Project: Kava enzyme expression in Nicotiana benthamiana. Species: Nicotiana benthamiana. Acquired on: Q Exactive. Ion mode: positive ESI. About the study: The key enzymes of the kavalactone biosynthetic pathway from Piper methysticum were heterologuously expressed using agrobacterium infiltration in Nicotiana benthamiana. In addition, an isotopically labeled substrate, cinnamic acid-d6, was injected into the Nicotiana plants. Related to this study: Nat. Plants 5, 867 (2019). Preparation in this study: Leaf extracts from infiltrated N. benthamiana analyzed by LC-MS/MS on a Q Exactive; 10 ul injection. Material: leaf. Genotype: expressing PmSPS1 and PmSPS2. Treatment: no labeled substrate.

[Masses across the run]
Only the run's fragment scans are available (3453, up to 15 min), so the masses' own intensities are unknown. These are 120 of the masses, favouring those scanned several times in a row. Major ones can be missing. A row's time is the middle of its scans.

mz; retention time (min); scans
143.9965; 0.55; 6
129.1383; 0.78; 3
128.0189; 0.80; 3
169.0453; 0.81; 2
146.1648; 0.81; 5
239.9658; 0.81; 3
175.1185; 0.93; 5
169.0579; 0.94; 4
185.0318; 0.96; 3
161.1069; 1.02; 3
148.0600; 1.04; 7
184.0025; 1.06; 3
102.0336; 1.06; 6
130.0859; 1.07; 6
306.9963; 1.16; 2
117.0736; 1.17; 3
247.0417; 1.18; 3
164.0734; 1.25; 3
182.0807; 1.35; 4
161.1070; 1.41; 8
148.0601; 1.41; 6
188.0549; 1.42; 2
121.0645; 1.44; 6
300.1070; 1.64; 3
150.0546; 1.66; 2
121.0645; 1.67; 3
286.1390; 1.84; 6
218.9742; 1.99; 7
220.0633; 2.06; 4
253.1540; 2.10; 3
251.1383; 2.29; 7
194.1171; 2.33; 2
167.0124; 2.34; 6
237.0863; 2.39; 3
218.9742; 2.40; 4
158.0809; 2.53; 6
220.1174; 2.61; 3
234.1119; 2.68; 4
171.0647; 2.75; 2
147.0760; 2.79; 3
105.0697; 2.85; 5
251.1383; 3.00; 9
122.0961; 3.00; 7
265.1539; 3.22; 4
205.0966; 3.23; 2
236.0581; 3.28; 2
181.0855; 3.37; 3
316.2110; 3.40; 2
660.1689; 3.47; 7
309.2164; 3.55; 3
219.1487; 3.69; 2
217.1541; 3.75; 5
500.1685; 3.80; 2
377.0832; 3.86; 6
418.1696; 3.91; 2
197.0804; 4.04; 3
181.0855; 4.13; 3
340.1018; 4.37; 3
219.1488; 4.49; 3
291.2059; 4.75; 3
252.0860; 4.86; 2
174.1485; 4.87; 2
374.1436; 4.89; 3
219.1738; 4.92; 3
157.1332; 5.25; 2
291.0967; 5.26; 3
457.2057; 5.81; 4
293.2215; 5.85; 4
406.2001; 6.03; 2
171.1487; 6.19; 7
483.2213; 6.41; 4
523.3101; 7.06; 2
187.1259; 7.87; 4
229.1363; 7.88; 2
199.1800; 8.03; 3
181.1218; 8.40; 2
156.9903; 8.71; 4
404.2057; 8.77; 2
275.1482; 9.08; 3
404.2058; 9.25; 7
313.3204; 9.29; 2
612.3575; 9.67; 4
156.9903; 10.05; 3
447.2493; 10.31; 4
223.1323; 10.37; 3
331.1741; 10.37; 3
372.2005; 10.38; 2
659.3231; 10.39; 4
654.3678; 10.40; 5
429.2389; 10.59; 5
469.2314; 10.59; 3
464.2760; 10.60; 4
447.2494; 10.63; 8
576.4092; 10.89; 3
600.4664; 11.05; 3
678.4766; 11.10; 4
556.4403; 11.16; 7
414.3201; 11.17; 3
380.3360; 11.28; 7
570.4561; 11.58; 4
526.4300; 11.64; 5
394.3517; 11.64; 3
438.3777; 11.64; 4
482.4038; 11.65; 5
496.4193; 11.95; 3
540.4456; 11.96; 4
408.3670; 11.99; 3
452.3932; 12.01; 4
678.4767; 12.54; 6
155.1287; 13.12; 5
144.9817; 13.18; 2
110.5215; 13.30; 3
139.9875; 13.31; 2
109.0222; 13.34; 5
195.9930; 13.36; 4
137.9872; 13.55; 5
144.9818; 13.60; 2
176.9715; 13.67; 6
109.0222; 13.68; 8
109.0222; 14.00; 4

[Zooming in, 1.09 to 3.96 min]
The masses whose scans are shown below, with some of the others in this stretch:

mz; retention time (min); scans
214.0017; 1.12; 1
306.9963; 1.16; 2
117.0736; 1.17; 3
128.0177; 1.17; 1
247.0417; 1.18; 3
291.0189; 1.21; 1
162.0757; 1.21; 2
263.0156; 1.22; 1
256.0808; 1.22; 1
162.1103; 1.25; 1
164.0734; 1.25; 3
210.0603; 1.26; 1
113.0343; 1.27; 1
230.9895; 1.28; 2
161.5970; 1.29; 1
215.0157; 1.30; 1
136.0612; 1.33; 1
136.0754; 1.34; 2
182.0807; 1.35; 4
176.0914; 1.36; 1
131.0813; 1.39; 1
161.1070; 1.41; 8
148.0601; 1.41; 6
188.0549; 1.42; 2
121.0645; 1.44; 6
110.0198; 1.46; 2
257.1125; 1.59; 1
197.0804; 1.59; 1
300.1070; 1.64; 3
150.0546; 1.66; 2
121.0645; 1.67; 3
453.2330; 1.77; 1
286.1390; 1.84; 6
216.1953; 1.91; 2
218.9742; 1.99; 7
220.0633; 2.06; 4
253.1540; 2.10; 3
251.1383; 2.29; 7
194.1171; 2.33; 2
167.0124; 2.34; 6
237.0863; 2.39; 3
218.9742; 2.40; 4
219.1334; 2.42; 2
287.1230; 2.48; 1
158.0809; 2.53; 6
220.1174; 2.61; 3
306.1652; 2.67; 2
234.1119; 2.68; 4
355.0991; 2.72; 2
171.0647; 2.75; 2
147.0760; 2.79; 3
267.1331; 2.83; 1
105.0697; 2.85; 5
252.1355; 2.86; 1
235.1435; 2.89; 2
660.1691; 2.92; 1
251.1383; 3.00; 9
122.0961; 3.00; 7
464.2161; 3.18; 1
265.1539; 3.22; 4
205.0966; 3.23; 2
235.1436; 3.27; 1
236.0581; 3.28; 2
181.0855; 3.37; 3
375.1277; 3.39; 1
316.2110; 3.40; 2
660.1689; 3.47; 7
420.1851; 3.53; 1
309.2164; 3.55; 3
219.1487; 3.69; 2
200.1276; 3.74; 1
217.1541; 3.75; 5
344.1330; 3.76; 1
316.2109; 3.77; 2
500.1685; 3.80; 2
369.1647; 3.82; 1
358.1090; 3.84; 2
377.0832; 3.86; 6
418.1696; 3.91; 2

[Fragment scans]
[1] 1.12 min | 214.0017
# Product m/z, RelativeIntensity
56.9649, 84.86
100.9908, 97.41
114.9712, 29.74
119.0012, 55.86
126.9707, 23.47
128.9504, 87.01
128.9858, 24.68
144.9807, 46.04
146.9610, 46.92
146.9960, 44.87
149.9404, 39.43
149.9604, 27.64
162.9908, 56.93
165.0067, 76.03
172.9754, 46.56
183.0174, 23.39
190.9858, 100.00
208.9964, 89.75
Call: Likely inorganic or metal-containing ion. Estimated probability 0.80.

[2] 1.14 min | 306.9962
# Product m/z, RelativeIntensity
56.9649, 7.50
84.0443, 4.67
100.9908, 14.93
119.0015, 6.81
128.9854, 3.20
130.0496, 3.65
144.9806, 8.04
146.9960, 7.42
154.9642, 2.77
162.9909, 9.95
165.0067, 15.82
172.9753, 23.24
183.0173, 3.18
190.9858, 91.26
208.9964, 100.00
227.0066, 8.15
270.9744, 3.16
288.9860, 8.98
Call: Likely calcium adduct ion: CaC8H11O10+. Estimated probability 0.92.

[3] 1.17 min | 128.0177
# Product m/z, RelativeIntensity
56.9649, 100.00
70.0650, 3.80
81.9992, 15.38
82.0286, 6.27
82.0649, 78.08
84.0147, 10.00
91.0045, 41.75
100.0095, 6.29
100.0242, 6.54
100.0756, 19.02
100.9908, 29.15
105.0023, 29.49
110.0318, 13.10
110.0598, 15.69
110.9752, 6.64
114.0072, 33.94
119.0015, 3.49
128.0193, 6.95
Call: Small ions: 82.0286 C4H4NO+. No formula scored well. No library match.

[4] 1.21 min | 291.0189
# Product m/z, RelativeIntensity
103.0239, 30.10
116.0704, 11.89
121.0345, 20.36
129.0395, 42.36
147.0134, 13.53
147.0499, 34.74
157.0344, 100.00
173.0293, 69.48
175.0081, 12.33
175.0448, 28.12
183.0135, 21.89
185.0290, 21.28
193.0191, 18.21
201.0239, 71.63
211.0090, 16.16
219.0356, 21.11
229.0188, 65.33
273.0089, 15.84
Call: Precursor loses H2O to 273.0089. No formula scored well. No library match.

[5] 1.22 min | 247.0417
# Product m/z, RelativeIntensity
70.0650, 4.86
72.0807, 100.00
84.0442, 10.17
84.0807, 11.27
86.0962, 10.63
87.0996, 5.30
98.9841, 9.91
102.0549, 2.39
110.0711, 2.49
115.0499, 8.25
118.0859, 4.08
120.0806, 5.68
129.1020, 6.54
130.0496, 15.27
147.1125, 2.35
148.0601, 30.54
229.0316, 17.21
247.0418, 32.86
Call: Precursor loses H2O to 229.0316. Small ions: 115.0499 C4H7N2O2+, 84.0442 C4H6NO+. Ranked ion formulas (unconfirmed): C5H15N2O5S2+ 0.16. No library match.

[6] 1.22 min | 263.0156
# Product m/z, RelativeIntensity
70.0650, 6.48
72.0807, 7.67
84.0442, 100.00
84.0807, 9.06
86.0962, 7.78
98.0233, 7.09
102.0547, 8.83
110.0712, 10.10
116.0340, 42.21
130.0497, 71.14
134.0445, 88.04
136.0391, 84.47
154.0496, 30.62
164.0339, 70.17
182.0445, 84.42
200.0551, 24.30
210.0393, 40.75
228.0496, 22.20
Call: Tentative composition C7H12KO8+. This ion alone may not settle the call. Much of the strong signal is not assigned to this ion.

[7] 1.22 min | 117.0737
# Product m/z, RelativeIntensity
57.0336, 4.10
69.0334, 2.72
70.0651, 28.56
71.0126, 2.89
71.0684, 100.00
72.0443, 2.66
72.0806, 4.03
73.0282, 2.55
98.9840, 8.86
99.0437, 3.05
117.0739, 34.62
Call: Precursor loses CH2O2 to 71.0684. No formula scored well. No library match.

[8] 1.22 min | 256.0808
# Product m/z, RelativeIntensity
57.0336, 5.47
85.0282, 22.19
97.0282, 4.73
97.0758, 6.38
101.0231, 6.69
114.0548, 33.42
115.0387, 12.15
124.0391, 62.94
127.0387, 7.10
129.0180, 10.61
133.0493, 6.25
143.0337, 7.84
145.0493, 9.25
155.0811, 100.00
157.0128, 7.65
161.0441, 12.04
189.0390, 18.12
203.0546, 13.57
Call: The ion is C11H14NO6+. Estimated probability 1.00.
Assigned peaks:
- 57.0336: C3H5O+
- 85.0282: C4H5O2+
- 97.0282: C5H5O2+
- 101.0231: C4H5O3+
- 114.0548: C5H8NO2+
- 115.0387: C5H7O3+
- 124.0391: C6H6NO2+
- 127.0387: C6H7O3+
- 129.0180: C5H5O4+
- 133.0493: C5H9O4+
- 143.0337: C6H7O4+
- 145.0493: C6H9O4+
- 157.0128: C6H5O5+ loss of C5H9NO
- 161.0441: C6H9O5+ loss of C5H5NO
- 189.0390: C7H9O6+ loss of C4H5N
- 203.0546: C8H11O6+ loss of C3H3N

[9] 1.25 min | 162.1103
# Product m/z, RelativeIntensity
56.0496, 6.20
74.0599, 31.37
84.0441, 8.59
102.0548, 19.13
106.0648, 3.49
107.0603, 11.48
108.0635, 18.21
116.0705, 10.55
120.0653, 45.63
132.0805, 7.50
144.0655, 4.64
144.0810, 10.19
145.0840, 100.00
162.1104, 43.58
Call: The ion is C10H13N2+. What was isolated is the M+1 isotope of that ion.

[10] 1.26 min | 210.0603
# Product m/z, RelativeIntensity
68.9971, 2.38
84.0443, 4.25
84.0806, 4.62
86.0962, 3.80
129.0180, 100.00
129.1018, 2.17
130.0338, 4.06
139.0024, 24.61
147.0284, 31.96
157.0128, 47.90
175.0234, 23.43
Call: Citric acid, C6H8O7, [M+NH4]+, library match (level 2). SMILES O=C(O)CC(O)(CC(=O)O)C(=O)O. (Organic acids and derivatives / Carboxylic acids and derivatives).
Assigned peaks:
- 68.9971: C3HO2+
- 129.0180: C5H5O4+
- 147.0284: C5H7O5+ loss of CH5NO2
- 157.0128: C6H5O5+ loss of 2 H2O + NH3
- 175.0234: C6H7O6+ loss of H2O + NH3

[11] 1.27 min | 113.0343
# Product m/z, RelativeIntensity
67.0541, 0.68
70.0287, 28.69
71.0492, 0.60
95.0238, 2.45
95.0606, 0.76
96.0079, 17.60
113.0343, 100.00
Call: Likely Uracil, O=c1cc[nH]c(=O)[nH]1 (C4H4N2O2, [M+H]+). Estimated probability 0.81. Likely class: Diazines.
Structure candidates for C4H4N2O2 [M+H]+, most likely first:
- 0.81 Uracil, O=c1cc[nH]c(=O)[nH]1
- 0.19 something else
Assigned peaks:
- 70.0287: C3H4NO+ loss of HNCO
- 95.0238: C4H3N2O+ loss of H2O
- 96.0079: C4H2NO2+ loss of NH3
- 113.0343: C4H5N2O2+ precursor

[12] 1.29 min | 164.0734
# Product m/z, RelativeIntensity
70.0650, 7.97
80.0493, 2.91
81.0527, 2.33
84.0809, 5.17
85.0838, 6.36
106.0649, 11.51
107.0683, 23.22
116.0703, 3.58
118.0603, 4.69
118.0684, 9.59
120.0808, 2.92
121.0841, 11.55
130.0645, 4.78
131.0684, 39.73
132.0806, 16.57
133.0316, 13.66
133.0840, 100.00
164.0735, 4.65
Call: The ion is C6H14NO2S+.

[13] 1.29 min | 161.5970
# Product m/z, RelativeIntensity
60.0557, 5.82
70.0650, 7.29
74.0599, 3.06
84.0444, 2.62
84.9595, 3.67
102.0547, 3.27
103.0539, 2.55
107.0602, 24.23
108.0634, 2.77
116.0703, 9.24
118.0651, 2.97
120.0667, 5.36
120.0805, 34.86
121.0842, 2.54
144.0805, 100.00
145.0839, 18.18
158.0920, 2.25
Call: No formula scored well. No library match.

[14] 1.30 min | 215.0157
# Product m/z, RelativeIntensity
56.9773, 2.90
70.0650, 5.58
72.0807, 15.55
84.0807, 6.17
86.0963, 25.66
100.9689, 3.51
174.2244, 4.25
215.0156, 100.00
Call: Elutes with scan 10, and the two masses fit one molecule, C6H8O7, as [M+NH4]+ there and [M+Na]+ here. Going by this scan only: No formula scored well. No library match.

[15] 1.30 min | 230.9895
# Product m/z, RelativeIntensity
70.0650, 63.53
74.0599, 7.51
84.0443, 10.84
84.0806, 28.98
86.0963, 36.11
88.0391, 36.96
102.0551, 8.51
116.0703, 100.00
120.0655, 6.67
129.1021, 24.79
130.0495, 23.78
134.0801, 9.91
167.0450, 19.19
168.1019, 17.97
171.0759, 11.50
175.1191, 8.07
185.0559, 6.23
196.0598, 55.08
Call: Comes out with scan 10, and the two masses fit one molecule, C6H8O7, as [M+NH4]+ there and [M+K]+ here. Without that clue: No formula scored well. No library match.

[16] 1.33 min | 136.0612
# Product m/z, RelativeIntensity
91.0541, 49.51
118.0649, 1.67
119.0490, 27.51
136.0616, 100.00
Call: The ion is C5H6N5+.

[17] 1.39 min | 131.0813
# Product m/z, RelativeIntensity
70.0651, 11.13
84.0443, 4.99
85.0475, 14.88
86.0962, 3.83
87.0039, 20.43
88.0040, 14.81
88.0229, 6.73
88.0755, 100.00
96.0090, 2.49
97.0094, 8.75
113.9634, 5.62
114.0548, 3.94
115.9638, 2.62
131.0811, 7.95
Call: Likely morpholine-4-carboxamide, NC(=O)N1CCOCC1 (C5H10N2O2, [M+H]+). Estimated probability 0.75. Likely class: Oxazinanes.
Structure candidates for C5H10N2O2 [M+H]+, most likely first:
- 0.75 morpholine-4-carboxamide, NC(=O)N1CCOCC1
- 0.03 4-(hydroxymethyl)-5-methylimidazolidin-2-one, CC1NC(=O)NC1CO
- 0.22 something else
Assigned peaks:
- 70.0651: C4H8N+ loss of CH3NO2
- 84.0443: C4H6NO+ loss of CH5NO
- 88.0755: C4H10NO+ loss of HNCO
- 131.0811: C5H11N2O2+ precursor

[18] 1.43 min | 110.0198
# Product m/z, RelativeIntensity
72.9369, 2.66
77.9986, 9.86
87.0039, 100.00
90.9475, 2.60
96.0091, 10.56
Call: Likely inorganic or metal-containing ion. This scan alone may not settle the call. Estimated probability 0.90.

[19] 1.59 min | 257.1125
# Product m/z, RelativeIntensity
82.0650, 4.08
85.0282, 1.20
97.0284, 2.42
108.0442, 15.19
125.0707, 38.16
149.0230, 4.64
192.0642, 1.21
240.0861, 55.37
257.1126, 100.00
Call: [M+H]+ of C11H16N2O5; best candidate, uncertain: 1-(beta-Ribofuranosyl)-1,4-dihydronicotinamide, NC(=O)C1=CN(C2OC(CO)C(O)C2O)C=CC1. Estimated probability 0.59.
Structure candidates for C11H16N2O5 [M+H]+, most likely first:
- 0.59 1-(beta-Ribofuranosyl)-1,4-dihydronicotinamide, NC(=O)C1=CN(C2OC(CO)C(O)C2O)C=CC1
- 0.03 NC(=O)C1=CN(C2(O)COC(CO)C2O)C=CC1
- 0.38 something else
Assigned peaks:
- 82.0650: C5H8N+
- 97.0284: C5H5O2+
- 108.0442: C6H6NO+
- 125.0707: C6H9N2O+
- 149.0230: C8H5O3+
- 240.0861: C11H14NO5+ loss of NH3
- 257.1126: C11H17N2O5+ precursor

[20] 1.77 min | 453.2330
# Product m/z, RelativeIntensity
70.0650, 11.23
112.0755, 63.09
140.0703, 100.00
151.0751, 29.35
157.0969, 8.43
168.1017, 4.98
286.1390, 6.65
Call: Ranked ion formulas (unconfirmed): C21H33N4O7+ 0.61. The first would be C21H32N4O7 as [M+H]+. If C21H33N4O7+: peaks explained: 286.1390 C12H20N3O5+, 168.1017 C9H14NO2+, 157.0969 C7H13N2O2+, 151.0751 C9H11O2+, 140.0703 C7H10NO2+, 112.0755 C6H10NO+, 70.0650 C4H8N+. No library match.

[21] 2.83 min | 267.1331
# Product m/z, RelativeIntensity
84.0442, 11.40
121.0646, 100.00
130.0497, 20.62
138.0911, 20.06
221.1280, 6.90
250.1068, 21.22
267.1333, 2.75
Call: Likely gamma-glutamyltyramine, NC(CCC(=O)NCCc1ccc(O)cc1)C(=O)O (C13H18N2O4, [M+H]+). Estimated probability 0.72. Likely class: Carboxylic acids and derivatives.
Structure candidates for C13H18N2O4 [M+H]+, most likely first:
- 0.72 gamma-glutamyltyramine, NC(CCC(=O)NCCc1ccc(O)cc1)C(=O)O
- 0.03 NC(=O)CCC(NCCc1ccc(O)cc1)C(=O)O
- 0.25 something else
Assigned peaks:
- 84.0442: C4H6NO+
- 121.0646: C8H9O+
- 130.0497: C5H8NO3+
- 138.0911: C8H12NO+
- 221.1280: C12H17N2O2+ loss of CH2O2
- 250.1068: C13H16NO4+ loss of NH3
- 267.1333: C13H19N2O4+ precursor

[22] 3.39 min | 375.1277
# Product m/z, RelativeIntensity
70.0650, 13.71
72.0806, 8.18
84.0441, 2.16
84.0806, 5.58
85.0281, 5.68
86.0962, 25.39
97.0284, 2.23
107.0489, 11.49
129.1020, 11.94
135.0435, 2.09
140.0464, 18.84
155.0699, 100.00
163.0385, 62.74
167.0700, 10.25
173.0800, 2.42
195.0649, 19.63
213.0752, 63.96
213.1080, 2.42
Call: Precursor loses C6H10O5 to 213.0752, C6H12O6 to 195.0649. Small ions: 167.0700 C9H11O3+, 155.0699 C8H11O3+, 129.1020 C6H13N2O+, 107.0489 C7H7O+, 86.0962 C5H12N+, 85.0281 C4H5O2+, 84.0806 C5H10N+, 72.0806 C4H10N+, 70.0650 C4H8N+. No formula scored well. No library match.

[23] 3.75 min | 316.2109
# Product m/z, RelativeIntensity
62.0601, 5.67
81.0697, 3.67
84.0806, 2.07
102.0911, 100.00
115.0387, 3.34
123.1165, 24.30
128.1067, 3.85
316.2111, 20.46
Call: Ion C16H30NO5+, likely [M+H]+ of C16H29NO5; structure open. Estimated probability 0.91. Likely class: Fatty Acyls.
Structure candidates for C16H29NO5 [M+H]+, most likely first:
- 0.11 COC(=O)CCC(=O)OCCN1C(C)(C)CC(O)CC1(C)C
- 0.03 CC1(C)CC(OC(=O)CCCC(=O)O)CC(C)(C)N1CCO (in silico)
- 0.03 COC(=O)CCC(=O)OC1CC(C)(C)N(CCO)C(C)(C)C1 (in silico)
- 0.83 something else
Assigned peaks:
- 62.0601: C2H8NO+
- 102.0911: C5H12NO+
- 123.1165: C9H15+
- 316.2111: C16H30NO5+ precursor

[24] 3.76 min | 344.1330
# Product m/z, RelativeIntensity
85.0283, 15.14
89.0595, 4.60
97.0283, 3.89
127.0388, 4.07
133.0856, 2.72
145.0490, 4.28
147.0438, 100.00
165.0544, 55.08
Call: Ion C15H22NO8+, likely [M+NH4]+ of C15H18O8; structure open. Estimated probability 1.00. Likely class: Organooxygen compounds.
Assigned peaks:
- 85.0283: C4H5O2+
- 89.0595: C4H9O2+
- 127.0388: C6H7O3+
- 145.0490: C6H9O4+
- 147.0438: C9H7O2+
- 165.0544: C9H9O3+

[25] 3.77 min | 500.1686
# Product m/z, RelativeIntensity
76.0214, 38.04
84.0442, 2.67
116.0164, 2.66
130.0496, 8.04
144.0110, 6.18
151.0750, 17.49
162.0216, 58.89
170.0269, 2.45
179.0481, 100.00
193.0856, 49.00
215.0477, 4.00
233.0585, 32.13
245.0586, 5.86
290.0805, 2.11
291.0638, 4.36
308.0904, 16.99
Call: Ion C21H30N3O9S+, likely [M+H]+ of C21H29N3O9S; structure open. Estimated probability 0.99. Likely class: Carboxylic acids and derivatives.
Assigned peaks:
- 76.0214: C2H6NS+
- 130.0496: C5H8NO3+
- 144.0110: C5H6NO2S+
- 151.0750: C9H11O2+
- 162.0216: C5H8NO3S+
- 193.0856: C11H13O3+
- 215.0477: C8H11N2O3S+

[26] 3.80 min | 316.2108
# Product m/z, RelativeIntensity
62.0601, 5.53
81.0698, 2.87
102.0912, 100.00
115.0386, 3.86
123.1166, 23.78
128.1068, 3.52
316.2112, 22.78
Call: Ion C16H30NO5+, likely [M+H]+ of C16H29NO5; structure open. Estimated probability 0.91. Likely class: Fatty Acyls.
Structure candidates for C16H29NO5 [M+H]+, most likely first:
- 0.11 COC(=O)CCC(=O)OCCN1C(C)(C)CC(O)CC1(C)C
- 0.03 CC1(C)CC(OC(=O)CCCC(=O)O)CC(C)(C)N1CCO (in silico)
- 0.03 COC(=O)CCC(=O)OC1CC(C)(C)N(CCO)C(C)(C)C1 (in silico)
- 0.83 something else
Assigned peaks:
- 62.0601: C2H8NO+
- 102.0912: C5H12NO+
- 123.1166: C9H15+
- 316.2112: C16H30NO5+ precursor

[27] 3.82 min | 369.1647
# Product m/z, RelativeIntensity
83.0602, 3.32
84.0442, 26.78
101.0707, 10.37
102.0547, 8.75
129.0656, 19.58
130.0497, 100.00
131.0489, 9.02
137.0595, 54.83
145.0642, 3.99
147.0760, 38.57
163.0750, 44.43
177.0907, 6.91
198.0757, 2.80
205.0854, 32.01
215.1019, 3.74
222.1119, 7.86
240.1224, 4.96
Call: Ion C17H25N2O7+, likely [M+H]+ of C17H24N2O7; structure open. Estimated probability 1.00. Likely class: Carboxylic acids and derivatives.
Structure candidates for C17H24N2O7 [M+H]+, most likely first:
- 0.20 COc1cc(CCC(O)CC(=O)NC(CCC(N)=O)C(=O)O)ccc1O (in silico)
- 0.80 something else
Assigned peaks:
- 84.0442: C4H6NO+
- 101.0707: C4H9N2O+
- 102.0547: C4H8NO2+
- 129.0656: C5H9N2O2+
- 130.0497: C5H8NO3+
- 131.0489: C9H7O+
- 137.0595: C8H9O2+
- 147.0760: C5H11N2O3+
- 163.0750: C10H11O2+
- 177.0907: C11H13O2+
- 205.0854: C12H13O3+
- 222.1119: C12H16NO3+
- 240.1224: C12H18NO4+

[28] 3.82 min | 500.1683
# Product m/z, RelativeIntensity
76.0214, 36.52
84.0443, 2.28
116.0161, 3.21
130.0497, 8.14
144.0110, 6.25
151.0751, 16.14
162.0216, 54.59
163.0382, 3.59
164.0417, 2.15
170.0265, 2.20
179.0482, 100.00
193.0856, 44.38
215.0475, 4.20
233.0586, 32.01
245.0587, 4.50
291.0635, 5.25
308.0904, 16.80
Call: Ion C21H30N3O9S+, likely [M+H]+ of C21H29N3O9S; structure open. Estimated probability 0.99. Likely class: Carboxylic acids and derivatives.
Assigned peaks:
- 76.0214: C2H6NS+
- 130.0497: C5H8NO3+
- 144.0110: C5H6NO2S+
- 151.0751: C9H11O2+
- 162.0216: C5H8NO3S+
- 193.0856: C11H13O3+
- 215.0475: C8H11N2O3S+
- 291.0635: C10H15N2O6S+

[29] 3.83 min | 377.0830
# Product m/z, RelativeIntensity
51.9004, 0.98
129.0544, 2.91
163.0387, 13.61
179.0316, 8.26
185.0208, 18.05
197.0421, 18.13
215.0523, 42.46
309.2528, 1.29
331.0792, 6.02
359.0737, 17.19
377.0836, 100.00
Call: Putatively Chlorogenic Acid (C16H18O9, [M+Na]+): O=C(C=Cc1ccc(O)c(O)c1)OC1CC(O)(C(=O)O)CC(O)C1O. Belongs to Organic oxygen compounds / Organooxygen compounds.
Assigned peaks:
- 163.0387: C9H7O3+ caffeoyl acylium
- 179.0316: C7H8NaO4+
- 185.0208: C9H6NaO3+
- 197.0421: C7H10NaO5+
- 215.0523: C7H12NaO6+
- 359.0737: C16H16NaO8+ loss of H2O
- 377.0836: C16H18NaO9+ precursor

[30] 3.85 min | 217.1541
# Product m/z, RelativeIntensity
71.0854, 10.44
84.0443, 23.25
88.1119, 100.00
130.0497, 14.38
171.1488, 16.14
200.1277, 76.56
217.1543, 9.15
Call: Ion C10H21N2O3+, likely [M+H]+ of C10H20N2O3; structure open. Estimated probability 1.00. Likely class: Carboxylic acids and derivatives.
Structure candidates for C10H20N2O3 [M+H]+, most likely first:
- 0.17 2-amino-5-oxo-5-(pentylamino)pentanoic acid, CCCCCNC(=O)CCC(N)C(=O)O
- 0.08 CC(C)CCNC(=O)CCC(N)C(=O)O (in silico)
- 0.05 2-amino-5-(2-methylbutylamino)-5-oxopentanoic acid, CCC(C)CNC(=O)CCC(N)C(=O)O (in silico)
- 0.70 something else
Assigned peaks:
- 71.0854: C5H11+
- 84.0443: C4H6NO+
- 88.1119: C5H14N+
- 130.0497: C5H8NO3+ loss of C5H13N
- 171.1488: C9H19N2O+ loss of CH2O2
- 200.1277: C10H18NO3+ loss of NH3
- 217.1543: C10H21N2O3+ precursor

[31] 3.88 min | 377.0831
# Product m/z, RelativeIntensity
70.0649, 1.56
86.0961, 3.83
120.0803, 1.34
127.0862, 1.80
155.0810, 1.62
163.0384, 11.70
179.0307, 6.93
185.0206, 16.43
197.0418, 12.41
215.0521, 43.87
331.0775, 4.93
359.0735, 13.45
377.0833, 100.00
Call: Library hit: Chlorogenic Acid; C16H18O9; [M+Na]+; Oc1ccc(C=CC(=O)OC2CC(O)(C(=O)O)CC(O)C2O)cc1O. Belongs to Organic oxygen compounds / Organooxygen compounds.
Assigned peaks:
- 163.0384: C9H7O3+ caffeoyl acylium
- 179.0307: C7H8NaO4+
- 185.0206: C9H6NaO3+
- 197.0418: C7H10NaO5+
- 215.0521: C7H12NaO6+
- 359.0735: C16H16NaO8+ loss of H2O
- 377.0833: C16H18NaO9+ precursor

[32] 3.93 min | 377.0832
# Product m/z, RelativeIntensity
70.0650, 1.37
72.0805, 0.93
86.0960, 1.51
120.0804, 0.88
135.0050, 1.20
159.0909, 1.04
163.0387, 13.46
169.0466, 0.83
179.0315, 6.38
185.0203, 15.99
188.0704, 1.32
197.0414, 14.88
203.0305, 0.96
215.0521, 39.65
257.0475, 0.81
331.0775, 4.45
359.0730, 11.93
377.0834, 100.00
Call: Level 2: Chlorogenic Acid | C16H18O9 | [M+Na]+ | O=C(C=Cc1ccc(O)c(O)c1)OC1CC(O)(C(=O)O)CC(O)C1O. Belongs to Organic oxygen compounds > Organooxygen compounds.
Assigned peaks:
- 163.0387: C9H7O3+ caffeoyl acylium
- 179.0315: C7H8NaO4+
- 185.0203: C9H6NaO3+
- 197.0414: C7H10NaO5+
- 215.0521: C7H12NaO6+
- 359.0730: C16H16NaO8+ loss of H2O
- 377.0834: C16H18NaO9+ precursor

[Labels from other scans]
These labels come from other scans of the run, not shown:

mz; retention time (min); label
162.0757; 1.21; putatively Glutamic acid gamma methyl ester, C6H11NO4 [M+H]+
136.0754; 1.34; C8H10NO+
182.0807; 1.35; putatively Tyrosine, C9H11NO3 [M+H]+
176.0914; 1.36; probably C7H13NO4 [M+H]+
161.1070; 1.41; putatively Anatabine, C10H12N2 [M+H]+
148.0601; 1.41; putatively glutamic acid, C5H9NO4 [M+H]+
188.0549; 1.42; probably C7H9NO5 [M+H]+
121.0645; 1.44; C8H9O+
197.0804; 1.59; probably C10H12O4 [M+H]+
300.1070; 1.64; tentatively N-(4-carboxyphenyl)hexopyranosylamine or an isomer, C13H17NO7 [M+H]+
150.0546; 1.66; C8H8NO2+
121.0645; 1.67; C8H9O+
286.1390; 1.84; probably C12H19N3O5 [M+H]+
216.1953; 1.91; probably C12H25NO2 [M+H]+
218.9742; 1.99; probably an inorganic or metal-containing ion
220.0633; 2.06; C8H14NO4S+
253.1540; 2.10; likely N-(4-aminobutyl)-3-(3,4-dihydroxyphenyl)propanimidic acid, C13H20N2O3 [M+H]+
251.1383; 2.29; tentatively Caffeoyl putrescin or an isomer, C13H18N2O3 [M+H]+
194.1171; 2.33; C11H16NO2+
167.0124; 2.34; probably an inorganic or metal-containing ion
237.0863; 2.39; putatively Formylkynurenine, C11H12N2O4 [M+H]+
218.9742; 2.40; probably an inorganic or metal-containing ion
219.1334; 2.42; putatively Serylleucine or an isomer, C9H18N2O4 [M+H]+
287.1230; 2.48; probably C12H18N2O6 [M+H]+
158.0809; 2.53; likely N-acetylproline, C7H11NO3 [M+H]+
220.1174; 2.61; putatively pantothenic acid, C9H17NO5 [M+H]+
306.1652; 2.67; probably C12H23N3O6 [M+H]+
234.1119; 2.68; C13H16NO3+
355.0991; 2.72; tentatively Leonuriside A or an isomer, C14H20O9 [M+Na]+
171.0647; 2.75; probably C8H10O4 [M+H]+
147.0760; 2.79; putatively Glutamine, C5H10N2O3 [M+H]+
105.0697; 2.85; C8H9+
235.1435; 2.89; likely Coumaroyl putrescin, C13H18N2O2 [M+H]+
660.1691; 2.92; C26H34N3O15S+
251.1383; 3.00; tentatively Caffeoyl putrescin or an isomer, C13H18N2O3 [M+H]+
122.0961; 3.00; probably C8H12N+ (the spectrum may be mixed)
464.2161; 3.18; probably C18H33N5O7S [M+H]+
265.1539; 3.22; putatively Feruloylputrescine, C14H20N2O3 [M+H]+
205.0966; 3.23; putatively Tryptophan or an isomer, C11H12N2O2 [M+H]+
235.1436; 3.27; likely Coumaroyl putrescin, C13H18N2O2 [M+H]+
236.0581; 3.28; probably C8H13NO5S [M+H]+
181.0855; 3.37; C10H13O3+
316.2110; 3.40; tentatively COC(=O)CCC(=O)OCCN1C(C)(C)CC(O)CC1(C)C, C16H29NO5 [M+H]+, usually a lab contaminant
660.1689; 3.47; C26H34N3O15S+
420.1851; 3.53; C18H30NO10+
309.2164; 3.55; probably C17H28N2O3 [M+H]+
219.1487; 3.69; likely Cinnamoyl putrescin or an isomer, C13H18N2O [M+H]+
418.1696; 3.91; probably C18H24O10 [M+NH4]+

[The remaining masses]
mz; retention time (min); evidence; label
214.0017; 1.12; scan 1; probably an inorganic or metal-containing ion
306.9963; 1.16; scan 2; probably a calcium adduct ion
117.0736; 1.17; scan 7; unlabelled
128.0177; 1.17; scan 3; unlabelled
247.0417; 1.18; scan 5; unlabelled
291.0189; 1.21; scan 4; unlabelled
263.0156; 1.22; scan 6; tentatively C7H12KO8+ (the spectrum may be mixed)
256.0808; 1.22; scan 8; C11H14NO6+
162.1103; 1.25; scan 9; perhaps an isotope peak of C10H13N2+
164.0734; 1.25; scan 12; probably C6H14NO2S+
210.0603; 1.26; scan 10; putatively Citric acid, C6H8O7 [M+NH4]+
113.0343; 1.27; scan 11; likely Uracil, C4H4N2O2 [M+H]+
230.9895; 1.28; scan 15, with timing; probably [M+K]+ of the molecule that gives 210.0603 (putatively Citric acid)
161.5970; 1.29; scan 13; unlabelled
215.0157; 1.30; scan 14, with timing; probably [M+Na]+ of the molecule that gives 210.0603 (putatively Citric acid)
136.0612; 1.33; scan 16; probably C5H6N5+
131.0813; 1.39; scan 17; likely morpholine-4-carboxamide, C5H10N2O2 [M+H]+
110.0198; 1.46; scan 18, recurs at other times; probably an inorganic or metal-containing ion (perhaps background, or a peak's tail)
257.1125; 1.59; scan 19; tentatively 1-(beta-Ribofuranosyl)-1,4-dihydronicotinamide, C11H16N2O5 [M+H]+
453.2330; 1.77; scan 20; unlabelled
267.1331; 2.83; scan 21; likely gamma-glutamyltyramine, C13H18N2O4 [M+H]+
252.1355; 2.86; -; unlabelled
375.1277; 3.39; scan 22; unlabelled
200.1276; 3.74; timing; probably [M+H-NH3]+ of the molecule that gives 217.1541 (C10H20N2O3)
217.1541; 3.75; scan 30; probably C10H20N2O3 [M+H]+
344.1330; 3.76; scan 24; probably C15H18O8 [M+NH4]+
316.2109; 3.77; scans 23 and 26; probably C16H29NO5 [M+H]+
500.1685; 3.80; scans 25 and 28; probably C21H29N3O9S [M+H]+
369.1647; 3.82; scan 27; probably C17H24N2O7 [M+H]+
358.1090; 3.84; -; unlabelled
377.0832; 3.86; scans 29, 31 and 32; putatively Chlorogenic Acid, C16H18O9 [M+Na]+

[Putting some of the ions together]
- At 1.26 min, 3 masses probably come from one molecule, putatively Citric acid (C6H8O7): 210.0603 [M+NH4]+, 215.0157 [M+Na]+ and 230.9895 [M+K]+.
- At 3.75 min, 2 masses probably come from one molecule, C10H20N2O3: 217.1541 [M+H]+ and 200.1276 [M+H-NH3]+.